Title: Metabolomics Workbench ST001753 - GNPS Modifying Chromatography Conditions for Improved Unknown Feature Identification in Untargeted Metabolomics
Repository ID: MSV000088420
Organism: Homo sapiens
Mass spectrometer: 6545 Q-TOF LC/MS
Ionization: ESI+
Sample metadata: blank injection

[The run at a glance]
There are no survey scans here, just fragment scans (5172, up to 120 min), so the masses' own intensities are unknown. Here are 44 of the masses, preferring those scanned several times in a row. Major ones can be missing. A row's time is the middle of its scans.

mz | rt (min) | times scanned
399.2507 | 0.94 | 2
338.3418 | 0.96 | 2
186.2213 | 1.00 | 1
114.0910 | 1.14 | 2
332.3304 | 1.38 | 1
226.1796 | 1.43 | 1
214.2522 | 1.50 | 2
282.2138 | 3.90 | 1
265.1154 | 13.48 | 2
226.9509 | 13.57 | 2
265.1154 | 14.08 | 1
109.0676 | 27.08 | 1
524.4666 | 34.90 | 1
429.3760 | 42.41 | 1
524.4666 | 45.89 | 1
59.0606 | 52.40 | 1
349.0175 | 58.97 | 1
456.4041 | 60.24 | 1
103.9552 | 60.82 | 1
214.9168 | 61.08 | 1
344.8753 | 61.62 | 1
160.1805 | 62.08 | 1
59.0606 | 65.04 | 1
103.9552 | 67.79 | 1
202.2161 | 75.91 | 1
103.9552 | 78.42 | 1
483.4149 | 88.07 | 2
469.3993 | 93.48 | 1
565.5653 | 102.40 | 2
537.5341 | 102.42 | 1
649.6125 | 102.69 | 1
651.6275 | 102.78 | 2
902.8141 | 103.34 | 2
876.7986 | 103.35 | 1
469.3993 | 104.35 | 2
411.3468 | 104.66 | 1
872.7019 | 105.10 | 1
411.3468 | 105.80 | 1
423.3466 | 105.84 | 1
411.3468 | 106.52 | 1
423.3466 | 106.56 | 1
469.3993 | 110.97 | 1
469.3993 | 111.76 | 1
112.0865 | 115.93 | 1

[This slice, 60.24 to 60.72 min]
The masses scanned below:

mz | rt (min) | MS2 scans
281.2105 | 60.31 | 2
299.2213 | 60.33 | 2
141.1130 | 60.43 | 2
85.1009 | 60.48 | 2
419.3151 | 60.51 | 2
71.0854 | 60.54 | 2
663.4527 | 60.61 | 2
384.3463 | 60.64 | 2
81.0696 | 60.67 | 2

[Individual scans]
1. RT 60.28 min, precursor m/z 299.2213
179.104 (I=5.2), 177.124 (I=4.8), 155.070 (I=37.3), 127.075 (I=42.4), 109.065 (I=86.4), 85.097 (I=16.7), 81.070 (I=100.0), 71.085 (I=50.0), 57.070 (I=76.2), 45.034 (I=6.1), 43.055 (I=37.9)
Likely formula C17H30O4 ([M+H]+, ion C17H31O4+).
Possible structures for C17H30O4 [M+H]+ (probability): 0.07 2-(7-methyloctoxycarbonyl)cyclohexane-1-carboxylic acid, CC(C)CCCCCCOC(=O)C1CCCCC1C(=O)O (in silico); 0.05 Mono-isononyl-cyclohexane-1,2-dicarboxylate, CCCCC(C)CCCOC(=O)C1CCCCC1C(=O)O; 0.88 not listed
Peak formulas, by exact mass: 43.055 = C3H7+; 45.034 = C2H5O+; 57.070 = C4H9+; 71.085 = C5H11+; 81.070 = C6H9+; 109.065 = C7H9O+; 127.075 = C7H11O2+; 155.070 = C8H11O3+

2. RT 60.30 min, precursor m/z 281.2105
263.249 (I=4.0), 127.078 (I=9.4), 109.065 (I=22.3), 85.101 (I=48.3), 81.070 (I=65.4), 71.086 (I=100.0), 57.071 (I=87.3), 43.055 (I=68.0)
Ion formula C17H29O3+; adduct and structure open.
Peak formulas, by exact mass: 43.055 = C3H7+; 57.071 = C4H9+; 71.086 = C5H11+; 81.070 = C6H9+; 85.101 = C6H13+; 109.065 = C7H9O+

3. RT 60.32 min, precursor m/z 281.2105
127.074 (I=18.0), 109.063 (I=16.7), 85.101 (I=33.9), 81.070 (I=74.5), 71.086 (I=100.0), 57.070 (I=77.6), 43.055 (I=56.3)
Ion formula C17H29O3+; adduct and structure open.
Peak formulas, by exact mass: 43.055 = C3H7+; 57.070 = C4H9+; 71.086 = C5H11+; 81.070 = C6H9+; 85.101 = C6H13+; 127.074 = C7H11O2+

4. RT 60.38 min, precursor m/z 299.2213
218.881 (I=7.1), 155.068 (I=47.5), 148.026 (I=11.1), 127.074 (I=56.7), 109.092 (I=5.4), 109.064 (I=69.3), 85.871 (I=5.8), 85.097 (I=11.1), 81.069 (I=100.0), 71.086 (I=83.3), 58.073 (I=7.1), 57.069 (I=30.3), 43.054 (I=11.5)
Ion formula C17H31O4+; adduct and structure open. This ion alone may not settle the call.
Peak formulas, by exact mass: 43.054 = C3H7+; 57.069 = C4H9+; 71.086 = C5H11+; 81.069 = C6H9+; 109.064 = C7H9O+

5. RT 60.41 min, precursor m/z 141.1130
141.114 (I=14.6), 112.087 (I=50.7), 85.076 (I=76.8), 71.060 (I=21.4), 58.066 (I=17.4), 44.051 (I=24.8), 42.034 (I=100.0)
Level 2: Methenamine | C6H12N4 | [M+H]+ | C1N2CN3CN1CN(C2)C3.
Peak formulas, by exact mass: 42.034 = C2H4N+ loss of C4H9N3; 44.051 = C2H6N+ loss of C4H7N3; 58.066 = C3H8N+ loss of C3H5N3; 71.060 = C3H7N2+ loss of C3H6N2; 85.076 = C4H9N2+ loss of C2H4N2; 112.087 = C5H10N3+ loss of CH3N; 141.114 = C6H13N4+ (precursor)

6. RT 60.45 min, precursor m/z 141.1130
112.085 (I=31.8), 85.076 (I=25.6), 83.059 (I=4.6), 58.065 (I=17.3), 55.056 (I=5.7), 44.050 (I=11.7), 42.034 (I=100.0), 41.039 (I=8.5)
Methenamine, C6H12N4, [M+H]+, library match (level 2). SMILES C1N2CN3CN1CN(C2)C3 No standard was run, so an isomer is possible.
Peak formulas, by exact mass: 42.034 = C2H4N+ loss of C4H9N3; 44.050 = C2H6N+ loss of C4H7N3; 58.065 = C3H8N+ loss of C3H5N3; 85.076 = C4H9N2+ loss of C2H4N2

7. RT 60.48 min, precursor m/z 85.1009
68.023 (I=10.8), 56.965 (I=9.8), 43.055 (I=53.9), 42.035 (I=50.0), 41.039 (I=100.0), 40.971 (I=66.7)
Ion formula C6H13+; adduct and structure open. A better scan would help confirm this.

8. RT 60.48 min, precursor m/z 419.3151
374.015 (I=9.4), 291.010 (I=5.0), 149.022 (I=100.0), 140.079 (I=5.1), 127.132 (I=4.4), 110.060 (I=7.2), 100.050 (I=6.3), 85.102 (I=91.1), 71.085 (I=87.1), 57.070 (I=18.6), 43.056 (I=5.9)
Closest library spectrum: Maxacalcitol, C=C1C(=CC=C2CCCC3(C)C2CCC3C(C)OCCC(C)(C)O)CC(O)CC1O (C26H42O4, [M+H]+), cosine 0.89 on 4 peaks; too weak to name it. Ranked ion formulas (unconfirmed): C26H43O4+, score 0.79. Top candidate: [M+H]+ of C26H42O4. Assuming C26H43O4+: assigned product ions: 149.022 C8H5O3+, 85.102 C6H13+, 71.085 C5H11+, 57.070 C4H9+.

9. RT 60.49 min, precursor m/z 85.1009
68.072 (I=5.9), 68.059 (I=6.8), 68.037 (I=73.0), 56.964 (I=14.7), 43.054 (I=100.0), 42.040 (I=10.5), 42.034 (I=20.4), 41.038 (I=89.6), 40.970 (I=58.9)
Ion formula C6H13+; adduct and structure open.
Peak formulas, by exact mass: 41.038 = C3H5+ loss of C3H8; 43.054 = C3H7+ loss of C3H6

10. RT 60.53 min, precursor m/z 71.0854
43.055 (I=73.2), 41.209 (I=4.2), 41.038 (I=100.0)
Ion formula C5H11+; adduct and structure open.
Peak formulas, by exact mass: 41.038 = C3H5+ loss of C2H6; 43.055 = C3H7+ loss of C2H4

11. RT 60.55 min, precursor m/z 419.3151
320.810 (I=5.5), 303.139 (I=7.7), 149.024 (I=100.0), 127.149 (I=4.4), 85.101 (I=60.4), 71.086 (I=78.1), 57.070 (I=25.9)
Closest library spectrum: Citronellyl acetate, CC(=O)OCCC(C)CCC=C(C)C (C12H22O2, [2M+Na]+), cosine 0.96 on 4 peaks; too weak to name it. Ranked ion formulas (unconfirmed): C26H43O4+, score 0.86. Top candidate: [M+H]+ of C26H42O4. Assuming C26H43O4+: fragments: 149.024 C8H5O3+, 127.149 C9H19+, 85.101 C6H13+, 71.086 C5H11+, 57.070 C4H9+.

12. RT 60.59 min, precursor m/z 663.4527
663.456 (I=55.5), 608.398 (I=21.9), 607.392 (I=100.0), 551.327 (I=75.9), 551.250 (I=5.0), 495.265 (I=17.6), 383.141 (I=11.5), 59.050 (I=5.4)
Likely Tris(2,4-di-tert-butylphenyl)phosphate, CC(C)(C)c1ccc(OP(=O)(Oc2ccc(C(C)(C)C)cc2C(C)(C)C)Oc2ccc(C(C)(C)C)cc2C(C)(C)C)c(C(C)(C)C)c1 (C42H63O4P, [M+H]+). Likely class: Organic phosphoric acids and derivatives.
Possible structures for C42H63O4P [M+H]+ (probability): 0.76 Tris(2,4-di-tert-butylphenyl)phosphate, CC(C)(C)c1ccc(OP(=O)(Oc2ccc(C(C)(C)C)cc2C(C)(C)C)Oc2ccc(C(C)(C)C)cc2C(C)(C)C)c(C(C)(C)C)c1; 0.24 not listed
Peak formulas, by exact mass: 59.050 = C3H7O+; 383.141 = C22H24O4P+; 495.265 = C30H40O4P+; 551.327 = C34H48O4P+; 607.392 = C38H56O4P+ loss of C4H8; 663.456 = C42H64O4P+ (precursor)

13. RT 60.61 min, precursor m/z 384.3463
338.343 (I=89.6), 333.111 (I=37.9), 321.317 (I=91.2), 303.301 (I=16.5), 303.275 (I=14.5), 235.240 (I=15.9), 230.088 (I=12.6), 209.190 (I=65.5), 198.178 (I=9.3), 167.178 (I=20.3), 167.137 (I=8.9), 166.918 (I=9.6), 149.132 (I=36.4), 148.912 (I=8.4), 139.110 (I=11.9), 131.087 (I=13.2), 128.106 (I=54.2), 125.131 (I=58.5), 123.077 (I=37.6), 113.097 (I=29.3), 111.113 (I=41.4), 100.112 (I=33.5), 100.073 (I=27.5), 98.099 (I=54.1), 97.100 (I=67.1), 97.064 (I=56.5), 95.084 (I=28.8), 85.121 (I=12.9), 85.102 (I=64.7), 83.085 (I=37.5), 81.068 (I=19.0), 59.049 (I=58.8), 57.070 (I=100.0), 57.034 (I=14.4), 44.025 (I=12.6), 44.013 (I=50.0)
Likely formula C23H45NO3 ([M+H]+, ion C23H46NO3+).
Peak formulas, by exact mass: 44.013 = CH2NO+; 57.034 = C3H5O+; 57.070 = C4H9+; 59.049 = C3H7O+; 83.085 = C6H11+; 85.102 = C6H13+; 95.084 = C7H11+; 97.064 = C6H9O+; 100.112 = C6H14N+; 113.097 = C7H13O+; 131.087 = C10H11+; 149.132 = C11H17+; 167.178 = C12H23+; 209.190 = C14H25O+; 321.317 = C22H41O+ loss of CH5NO2; 338.343 = C22H44NO+ loss of CH2O2

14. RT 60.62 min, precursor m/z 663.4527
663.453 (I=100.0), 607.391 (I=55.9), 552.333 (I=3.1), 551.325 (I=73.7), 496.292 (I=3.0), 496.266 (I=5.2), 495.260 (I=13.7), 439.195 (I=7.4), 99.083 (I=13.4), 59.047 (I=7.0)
Best ion formula, uncertain: C42H64O4P+. The call may need more than this one scan.

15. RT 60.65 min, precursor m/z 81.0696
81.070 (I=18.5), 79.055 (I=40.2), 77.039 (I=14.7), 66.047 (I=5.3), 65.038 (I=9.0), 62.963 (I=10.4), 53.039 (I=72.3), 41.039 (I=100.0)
Best ion formula, uncertain: C6H9+.
Peak formulas, by exact mass: 41.039 = C3H5+ loss of C3H4; 53.039 = C4H5+ loss of C2H4; 65.038 = C5H5+ loss of CH4; 81.070 = C6H9+ (precursor)

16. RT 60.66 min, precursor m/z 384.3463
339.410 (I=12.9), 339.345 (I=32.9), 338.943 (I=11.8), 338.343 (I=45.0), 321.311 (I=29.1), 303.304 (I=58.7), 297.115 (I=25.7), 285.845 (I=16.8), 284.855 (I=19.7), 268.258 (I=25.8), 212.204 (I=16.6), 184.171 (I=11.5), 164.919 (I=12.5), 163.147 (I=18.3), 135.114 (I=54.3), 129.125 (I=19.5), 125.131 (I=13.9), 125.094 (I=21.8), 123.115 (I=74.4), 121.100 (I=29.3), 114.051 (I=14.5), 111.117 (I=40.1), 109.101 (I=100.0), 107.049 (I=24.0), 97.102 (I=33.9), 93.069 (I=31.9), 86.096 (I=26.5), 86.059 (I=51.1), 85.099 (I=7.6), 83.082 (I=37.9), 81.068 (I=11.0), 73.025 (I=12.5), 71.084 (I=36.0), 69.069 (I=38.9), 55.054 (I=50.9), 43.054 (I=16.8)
Ion formula C23H46NO3+; adduct and structure open.

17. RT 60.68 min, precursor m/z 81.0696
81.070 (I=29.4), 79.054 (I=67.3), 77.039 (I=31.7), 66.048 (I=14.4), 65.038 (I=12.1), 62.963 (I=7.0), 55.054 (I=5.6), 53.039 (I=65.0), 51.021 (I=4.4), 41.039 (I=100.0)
Best ion formula, uncertain: C6H9+.
Peak formulas, by exact mass: 41.039 = C3H5+ loss of C3H4; 53.039 = C4H5+ loss of C2H4; 55.054 = C4H7+ loss of C2H2; 65.038 = C5H5+ loss of CH4; 81.070 = C6H9+ (precursor)

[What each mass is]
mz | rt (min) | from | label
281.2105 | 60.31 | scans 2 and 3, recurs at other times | C17H29O3+ (perhaps background, or a peak's tail)
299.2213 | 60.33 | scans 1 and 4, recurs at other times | probably C17H30O4 [M+H]+ (perhaps background, or a peak's tail)
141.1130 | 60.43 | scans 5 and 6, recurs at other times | putatively Methenamine, C6H12N4 [M+H]+, usually a lab contaminant (perhaps background, or a peak's tail)
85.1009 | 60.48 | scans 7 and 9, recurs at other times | probably C6H13+ (perhaps background, or a peak's tail)
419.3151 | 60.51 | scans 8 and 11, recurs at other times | not assigned (perhaps background, or a peak's tail)
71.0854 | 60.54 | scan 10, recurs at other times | C5H11+ (perhaps background, or a peak's tail)
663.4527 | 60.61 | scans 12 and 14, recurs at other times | likely Tris(2,4-di-tert-butylphenyl)phosphate, C42H63O4P [M+H]+, usually a lab contaminant (perhaps background, or a peak's tail)
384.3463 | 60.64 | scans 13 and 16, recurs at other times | probably C23H45NO3 [M+H]+ (perhaps background, or a peak's tail)
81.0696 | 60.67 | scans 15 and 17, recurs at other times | tentatively C6H9+ (perhaps background, or a peak's tail)